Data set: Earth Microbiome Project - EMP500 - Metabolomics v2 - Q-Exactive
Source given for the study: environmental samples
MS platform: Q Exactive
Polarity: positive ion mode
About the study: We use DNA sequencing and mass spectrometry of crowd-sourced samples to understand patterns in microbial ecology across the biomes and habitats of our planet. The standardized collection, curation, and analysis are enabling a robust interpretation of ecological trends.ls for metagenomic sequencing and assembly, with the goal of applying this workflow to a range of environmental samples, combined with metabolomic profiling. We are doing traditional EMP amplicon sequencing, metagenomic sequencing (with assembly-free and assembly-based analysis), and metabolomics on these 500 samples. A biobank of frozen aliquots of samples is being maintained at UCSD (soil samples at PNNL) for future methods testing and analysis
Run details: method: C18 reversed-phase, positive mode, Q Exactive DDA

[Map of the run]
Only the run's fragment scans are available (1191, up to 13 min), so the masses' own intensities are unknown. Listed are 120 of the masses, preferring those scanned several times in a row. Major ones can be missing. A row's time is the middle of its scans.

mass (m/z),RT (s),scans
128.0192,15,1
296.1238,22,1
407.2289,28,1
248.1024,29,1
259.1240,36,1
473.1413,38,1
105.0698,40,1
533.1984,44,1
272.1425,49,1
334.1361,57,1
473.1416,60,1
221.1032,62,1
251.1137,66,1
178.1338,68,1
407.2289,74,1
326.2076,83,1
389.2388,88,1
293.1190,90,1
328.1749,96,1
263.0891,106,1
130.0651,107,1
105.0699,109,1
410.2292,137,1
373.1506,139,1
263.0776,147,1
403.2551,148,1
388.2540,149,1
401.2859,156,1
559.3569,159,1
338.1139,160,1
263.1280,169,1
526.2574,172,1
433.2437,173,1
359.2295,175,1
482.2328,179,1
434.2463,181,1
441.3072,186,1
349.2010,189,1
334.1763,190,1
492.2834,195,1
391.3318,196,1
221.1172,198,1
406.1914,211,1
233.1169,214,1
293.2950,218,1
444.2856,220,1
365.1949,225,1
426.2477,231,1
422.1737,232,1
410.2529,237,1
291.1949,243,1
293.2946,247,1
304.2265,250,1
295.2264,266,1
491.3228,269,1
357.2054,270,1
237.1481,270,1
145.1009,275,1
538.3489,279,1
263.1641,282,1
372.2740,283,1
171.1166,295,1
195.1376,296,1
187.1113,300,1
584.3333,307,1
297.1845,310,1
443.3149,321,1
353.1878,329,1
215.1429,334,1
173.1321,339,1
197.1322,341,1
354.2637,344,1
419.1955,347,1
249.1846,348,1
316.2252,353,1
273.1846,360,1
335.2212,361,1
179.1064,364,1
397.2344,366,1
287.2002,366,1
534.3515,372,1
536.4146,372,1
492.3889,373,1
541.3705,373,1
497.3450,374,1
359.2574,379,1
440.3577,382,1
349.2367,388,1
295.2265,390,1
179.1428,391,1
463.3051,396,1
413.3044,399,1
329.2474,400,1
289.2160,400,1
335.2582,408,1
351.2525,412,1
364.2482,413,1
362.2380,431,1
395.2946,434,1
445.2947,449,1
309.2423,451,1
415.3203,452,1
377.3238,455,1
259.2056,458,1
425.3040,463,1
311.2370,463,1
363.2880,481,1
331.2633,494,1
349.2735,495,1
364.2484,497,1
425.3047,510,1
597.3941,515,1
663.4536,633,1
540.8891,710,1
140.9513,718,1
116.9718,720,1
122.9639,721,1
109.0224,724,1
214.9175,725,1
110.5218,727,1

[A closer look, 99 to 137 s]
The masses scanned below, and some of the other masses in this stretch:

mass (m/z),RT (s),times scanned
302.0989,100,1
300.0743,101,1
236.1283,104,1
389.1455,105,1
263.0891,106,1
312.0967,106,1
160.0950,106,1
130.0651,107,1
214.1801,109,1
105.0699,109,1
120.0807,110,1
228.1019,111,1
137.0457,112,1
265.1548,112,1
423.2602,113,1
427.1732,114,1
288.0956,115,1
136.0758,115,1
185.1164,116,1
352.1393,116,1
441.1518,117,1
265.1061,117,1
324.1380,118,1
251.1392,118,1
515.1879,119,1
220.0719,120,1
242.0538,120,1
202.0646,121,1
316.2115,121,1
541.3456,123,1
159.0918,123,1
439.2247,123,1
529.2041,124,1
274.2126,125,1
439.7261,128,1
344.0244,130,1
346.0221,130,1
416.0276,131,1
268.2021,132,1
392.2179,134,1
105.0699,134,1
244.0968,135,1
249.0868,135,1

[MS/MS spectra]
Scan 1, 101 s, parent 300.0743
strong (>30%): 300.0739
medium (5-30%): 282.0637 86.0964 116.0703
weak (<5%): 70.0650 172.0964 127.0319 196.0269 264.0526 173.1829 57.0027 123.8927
[M+K]+ of C13H15N3O3; a weak lead is Glycyl-tryptophan, NCC(=O)NC(Cc1c[nH]c2ccccc12)C(=O)O or something close to it. Likely class: Carboxylic acids and derivatives. This ion alone may not settle the call.
Assigned peaks:
70.0650: C4H8N+
86.0964: C5H12N+
116.0703: C5H10NO2+
196.0269: C9H7KN3+
264.0526: C13H11KN3O+
282.0637: C13H13KN3O2+
300.0739: precursor

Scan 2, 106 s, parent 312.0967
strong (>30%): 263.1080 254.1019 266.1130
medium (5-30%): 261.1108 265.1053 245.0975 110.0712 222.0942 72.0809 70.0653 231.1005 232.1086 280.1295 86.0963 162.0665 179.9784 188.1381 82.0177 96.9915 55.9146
Low-mass fragments fit 110.0712 C5H8N3+, 86.0963 C5H12N+, 72.0809 C4H10N+, 70.0653 C4H8N+.

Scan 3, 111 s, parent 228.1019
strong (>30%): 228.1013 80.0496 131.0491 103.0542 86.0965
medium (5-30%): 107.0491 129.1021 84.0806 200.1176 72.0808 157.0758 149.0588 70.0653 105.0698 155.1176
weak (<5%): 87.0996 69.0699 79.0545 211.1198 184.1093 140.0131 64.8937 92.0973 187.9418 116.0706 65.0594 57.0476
Likely formula C14H14NO2 ([M]+, ion C14H14NO2+).
Assigned peaks:
69.0699: C5H9+
70.0653: C4H8N+
79.0545: C6H7+
80.0496: C5H6N+
103.0542: C8H7+
105.0698: C8H9+
107.0491: C7H7O+
131.0491: C9H7O+
149.0588: C9H9O2+
228.1013: precursor
Structure candidates for C14H14NO2 [M]+, most likely first:
O=C(O)C(Cc1ccccc1)[n+]1ccccc1 (in silico) 0.22
something else 0.78

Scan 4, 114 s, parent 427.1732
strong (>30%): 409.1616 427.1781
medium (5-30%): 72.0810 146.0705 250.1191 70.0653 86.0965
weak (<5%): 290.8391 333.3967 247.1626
Mass differences fit H2O to 409.1616. Low-mass fragments fit 146.0705 C8H8N3+, 86.0965 C5H12N+, 72.0810 C4H10N+, 70.0653 C4H8N+. Formula candidates: C20H23N6O5+ 0.09.

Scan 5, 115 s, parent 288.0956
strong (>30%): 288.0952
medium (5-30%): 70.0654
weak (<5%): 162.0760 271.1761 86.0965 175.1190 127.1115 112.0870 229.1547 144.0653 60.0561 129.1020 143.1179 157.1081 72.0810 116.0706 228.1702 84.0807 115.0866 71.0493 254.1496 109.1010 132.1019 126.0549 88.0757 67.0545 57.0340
Likely formula C12H15N3O4 ([M+Na]+, ion C12H15N3NaO4+). This ion alone may not settle the call.
Assigned peaks:
57.0340: C3H5O+
67.0545: C5H7+
70.0654: C4H8N+
71.0493: C4H7O+
72.0810: C4H10N+
84.0807: C5H10N+
86.0965: C5H12N+
88.0757: C4H10NO+
109.1010: C8H13+
112.0870: C5H10N3+
115.0866: C5H11N2O+
116.0706: C5H10NO2+
126.0549: C6H8NO2+
129.1020: C6H13N2O+
144.0653: C6H10NO3+
162.0760: C6H12NO4+
288.0952: precursor

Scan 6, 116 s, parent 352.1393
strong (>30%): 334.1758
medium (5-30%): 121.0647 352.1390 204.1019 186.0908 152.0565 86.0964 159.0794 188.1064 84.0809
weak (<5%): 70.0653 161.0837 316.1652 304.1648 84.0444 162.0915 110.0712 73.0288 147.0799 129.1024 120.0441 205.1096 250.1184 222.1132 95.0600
Low-mass fragments fit 121.0647 C8H9O+, 86.0964 C5H12N+, 84.0809 C5H10N+.

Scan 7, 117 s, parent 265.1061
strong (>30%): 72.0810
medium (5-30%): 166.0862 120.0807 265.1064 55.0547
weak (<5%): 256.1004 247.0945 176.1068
Low-mass fragments fit 120.0807 C8H10N+, 72.0810 C4H10N+, 55.0547 C4H7+.

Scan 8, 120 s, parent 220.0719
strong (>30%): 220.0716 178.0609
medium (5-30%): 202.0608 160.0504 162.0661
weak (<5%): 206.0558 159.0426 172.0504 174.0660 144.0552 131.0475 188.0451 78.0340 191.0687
Likely formula C10H9N3O3 ([M+H]+, ion C10H10N3O3+).
Assigned peaks:
144.0552: C8H6N3+
160.0504: C8H6N3O+
162.0661: C8H8N3O+
172.0504: C9H6N3O+
174.0660: C9H8N3O+
178.0609: C8H8N3O2+
202.0608: C10H8N3O2+
206.0558: C9H8N3O3+
220.0716: precursor

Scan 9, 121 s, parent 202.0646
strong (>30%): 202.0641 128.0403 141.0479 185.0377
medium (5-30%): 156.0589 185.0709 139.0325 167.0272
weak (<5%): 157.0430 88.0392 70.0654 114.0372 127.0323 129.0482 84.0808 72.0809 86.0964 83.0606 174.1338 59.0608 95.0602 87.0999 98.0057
Ion formula C7H12N3O2S+; adduct and structure open. Likely class: Carboxylic acids and derivatives.
Assigned peaks:
70.0654: C4H8N+
72.0809: C4H10N+
84.0808: C5H10N+
88.0392: C3H6NO2+
114.0372: C5H8NS+
127.0323: C5H7N2S+
129.0482: C5H9N2S+
139.0325: C6H7N2S+
141.0479: C6H9N2S+
156.0589: C6H10N3S+
157.0430: C6H9N2OS+
167.0272: C7H7N2OS+
185.0377: C7H9N2O2S+
202.0641: precursor

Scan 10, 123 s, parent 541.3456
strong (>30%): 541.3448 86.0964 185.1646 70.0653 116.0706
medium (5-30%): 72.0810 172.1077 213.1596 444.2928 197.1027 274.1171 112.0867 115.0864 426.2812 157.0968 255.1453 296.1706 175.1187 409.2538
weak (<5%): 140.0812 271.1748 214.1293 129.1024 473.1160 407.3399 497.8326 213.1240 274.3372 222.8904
Likely formula C24H44N8O6 ([M+H]+, ion C24H45N8O6+). Likely class: Polypeptides.
Assigned peaks:
70.0653: C4H8N+
72.0810: C4H10N+
86.0964: C5H12N+
112.0867: C5H10N3+
115.0864: C5H11N2O+
116.0706: C5H10NO2+
129.1024: C6H13N2O+
140.0812: C6H10N3O+
157.0968: C7H13N2O2+
172.1077: C7H14N3O2+
175.1187: C6H15N4O2+
185.1646: C10H21N2O+
213.1240: C10H17N2O3+
213.1596: C11H21N2O2+
214.1293: C8H16N5O2+
255.1453: C11H19N4O3+
274.1171: C12H14N6O2+•
296.1706: C13H22N5O3+
409.2538: C19H33N6O4+
426.2812: C19H36N7O4+
444.2928: C19H38N7O5+
541.3448: precursor

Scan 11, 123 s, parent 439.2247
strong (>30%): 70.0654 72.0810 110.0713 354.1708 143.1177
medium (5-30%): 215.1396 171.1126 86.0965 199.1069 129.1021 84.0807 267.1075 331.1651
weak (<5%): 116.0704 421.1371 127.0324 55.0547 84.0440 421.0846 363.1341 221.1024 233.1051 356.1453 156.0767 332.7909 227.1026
Low-mass fragments fit 171.1126 C8H15N2O2+, 143.1177 C7H15N2O+, 129.1021 C6H13N2O+, 110.0713 C5H8N3+, 86.0965 C5H12N+, 84.0807 C5H10N+, 72.0810 C4H10N+, 70.0654 C4H8N+. Possible markers: 110.0713 (histidine immonium), 70.0654 (proline immonium).

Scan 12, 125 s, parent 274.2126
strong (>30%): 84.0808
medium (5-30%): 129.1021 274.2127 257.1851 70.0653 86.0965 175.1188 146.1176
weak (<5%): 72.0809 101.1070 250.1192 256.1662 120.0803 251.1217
[M+H]+ of C13H27N3O3; a weak lead is 6-amino-2-[[(2S)-2-aminoheptanoyl]amino]hexanoic acid, CCCCCC(N)C(=O)NC(CCCCN)C(=O)O or something close to it. Likely class: Carboxylic acids and derivatives.
Assigned peaks:
70.0653: C4H8N+
72.0809: C4H10N+
84.0808: C5H10N+
86.0965: C5H12N+
129.1021: C6H13N2O+
146.1176: C7H16NO2+
257.1851: C13H25N2O3+
274.2127: precursor

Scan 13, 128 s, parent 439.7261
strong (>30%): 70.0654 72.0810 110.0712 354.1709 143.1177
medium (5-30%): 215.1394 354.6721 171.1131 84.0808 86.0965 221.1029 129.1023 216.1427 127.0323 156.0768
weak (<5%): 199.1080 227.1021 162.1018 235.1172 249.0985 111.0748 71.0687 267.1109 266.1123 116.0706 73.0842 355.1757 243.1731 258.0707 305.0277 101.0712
Low-mass fragments fit 156.0768 C6H10N3O2+, 143.1177 C7H15N2O+, 129.1023 C6H13N2O+, 110.0712 C5H8N3+, 86.0965 C5H12N+, 84.0808 C5H10N+, 72.0810 C4H10N+, 70.0654 C4H8N+. Possible markers: 110.0712 (histidine immonium), 70.0654 (proline immonium).

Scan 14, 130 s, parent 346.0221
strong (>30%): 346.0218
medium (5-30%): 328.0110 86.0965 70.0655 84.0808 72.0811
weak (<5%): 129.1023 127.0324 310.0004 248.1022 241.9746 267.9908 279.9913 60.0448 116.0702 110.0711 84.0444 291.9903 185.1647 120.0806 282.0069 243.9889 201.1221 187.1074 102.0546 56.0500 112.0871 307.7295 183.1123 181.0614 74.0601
Mass differences fit H2O to 328.0110, 2 H2O to 310.0004. Low-mass fragments fit 129.1023 C6H13N2O+, 120.0806 C8H10N+, 116.0702 C5H10NO2+, 110.0711 C5H8N3+, 86.0965 C5H12N+, 84.0808 C5H10N+, 84.0444 C4H6NO+, 72.0811 C4H10N+, 70.0655 C4H8N+, 60.0448 C2H6NO+. Possible markers: 86.0965 (leucine or isoleucine immonium), 84.0808 (lysine or pipecolate immonium), 70.0655 (proline immonium). Formula candidates: C12H12NO9S+ 0.35.

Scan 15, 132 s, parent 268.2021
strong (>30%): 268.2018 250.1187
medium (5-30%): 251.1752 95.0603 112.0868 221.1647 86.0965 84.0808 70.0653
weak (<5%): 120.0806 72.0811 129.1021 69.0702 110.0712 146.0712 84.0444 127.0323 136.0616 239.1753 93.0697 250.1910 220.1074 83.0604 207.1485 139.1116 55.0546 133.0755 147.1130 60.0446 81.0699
Mass differences fit NH3 to 251.1752. Low-mass fragments fit 129.1021 C6H13N2O+, 120.0806 C8H10N+, 112.0868 C5H10N3+, 110.0712 C5H8N3+, 95.0603 C5H7N2+, 86.0965 C5H12N+, 84.0808 C5H10N+, 84.0444 C4H6NO+, 72.0811 C4H10N+, 70.0653 C4H8N+, 69.0702 C5H9+.

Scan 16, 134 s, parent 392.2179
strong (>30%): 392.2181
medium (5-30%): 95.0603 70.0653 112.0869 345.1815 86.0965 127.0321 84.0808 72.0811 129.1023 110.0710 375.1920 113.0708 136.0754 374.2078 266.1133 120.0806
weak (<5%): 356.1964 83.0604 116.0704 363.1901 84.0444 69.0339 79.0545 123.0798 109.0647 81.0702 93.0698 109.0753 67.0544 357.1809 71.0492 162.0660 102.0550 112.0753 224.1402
Ion formula probably C20H30N3O5+.
Assigned peaks:
67.0544: C5H7+
69.0339: C4H5O+
70.0653: C4H8N+
71.0492: C4H7O+
72.0811: C4H10N+
79.0545: C6H7+
81.0702: C6H9+
83.0604: C4H7N2+
84.0444: C4H6NO+
84.0808: C5H10N+
86.0965: C5H12N+
93.0698: C7H9+
95.0603: C5H7N2+
102.0550: C4H8NO2+
109.0647: C7H9O+
109.0753: C6H9N2+
110.0710: C5H8N3+
112.0869: C5H10N3+
113.0708: C5H9N2O+
116.0704: C5H10NO2+
120.0806: C8H10N+
123.0798: C8H11O+
129.1023: C6H13N2O+
136.0754: C8H10NO+
162.0660: C8H8N3O+
266.1133: C12H16N3O4+
345.1815: C19H25N2O4+
356.1964: C20H26N3O3+
357.1809: C20H25N2O4+
363.1901: C19H27N2O5+
374.2078: C20H28N3O4+
375.1920: C20H27N2O5+
392.2181: precursor

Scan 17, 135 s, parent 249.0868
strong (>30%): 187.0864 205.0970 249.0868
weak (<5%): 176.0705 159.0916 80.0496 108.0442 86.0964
Ion formula C12H13N2O4+; adduct and structure open.
Assigned peaks:
159.0916: C10H11N2+
176.0705: C10H10NO2+
187.0864: C11H11N2O+
205.0970: C11H13N2O2+
249.0868: precursor

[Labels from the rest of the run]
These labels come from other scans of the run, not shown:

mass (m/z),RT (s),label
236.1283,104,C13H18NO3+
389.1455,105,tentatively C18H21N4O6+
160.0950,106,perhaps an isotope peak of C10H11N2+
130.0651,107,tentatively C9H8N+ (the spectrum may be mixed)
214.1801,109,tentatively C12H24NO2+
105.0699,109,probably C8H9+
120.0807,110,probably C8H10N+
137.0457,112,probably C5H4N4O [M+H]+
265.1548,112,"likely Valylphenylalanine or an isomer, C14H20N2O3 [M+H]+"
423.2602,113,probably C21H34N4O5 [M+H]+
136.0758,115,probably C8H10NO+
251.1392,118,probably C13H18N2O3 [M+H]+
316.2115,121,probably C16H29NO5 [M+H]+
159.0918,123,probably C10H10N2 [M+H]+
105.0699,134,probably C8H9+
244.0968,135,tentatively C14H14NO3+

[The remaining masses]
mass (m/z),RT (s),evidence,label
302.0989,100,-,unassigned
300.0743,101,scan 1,"tentatively Glycyl-tryptophan or an isomer, C13H15N3O3 [M+K]+"
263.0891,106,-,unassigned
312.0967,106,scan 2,unassigned
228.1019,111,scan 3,probably C14H14NO2 [M]+
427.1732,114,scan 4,unassigned
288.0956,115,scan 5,probably C12H15N3O4 [M+Na]+
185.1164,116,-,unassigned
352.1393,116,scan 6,unassigned
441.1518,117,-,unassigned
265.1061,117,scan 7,unassigned
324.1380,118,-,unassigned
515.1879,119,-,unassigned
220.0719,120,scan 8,probably C10H9N3O3 [M+H]+
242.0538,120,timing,probably [M+Na]+ of the molecule that gives 220.0719 (C10H9N3O3)
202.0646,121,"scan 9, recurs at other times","C7H12N3O2S+ (perhaps background, or a peak's tail)"
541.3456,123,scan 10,probably C24H44N8O6 [M+H]+
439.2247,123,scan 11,unassigned
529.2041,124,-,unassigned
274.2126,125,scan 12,"tentatively 6-amino-2-[[(2S)-2-aminoheptanoyl]amino]hexanoic acid or an isomer, C13H27N3O3 [M+H]+"
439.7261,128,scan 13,unassigned
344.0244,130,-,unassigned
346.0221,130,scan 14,unassigned
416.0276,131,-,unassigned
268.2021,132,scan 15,unassigned
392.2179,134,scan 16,tentatively C20H30N3O5+
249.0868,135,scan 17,C12H13N2O4+

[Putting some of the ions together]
- At 120 s, 2 masses probably come from one molecule, C10H9N3O3: 220.0719 [M+H]+ and 242.0538 [M+Na]+.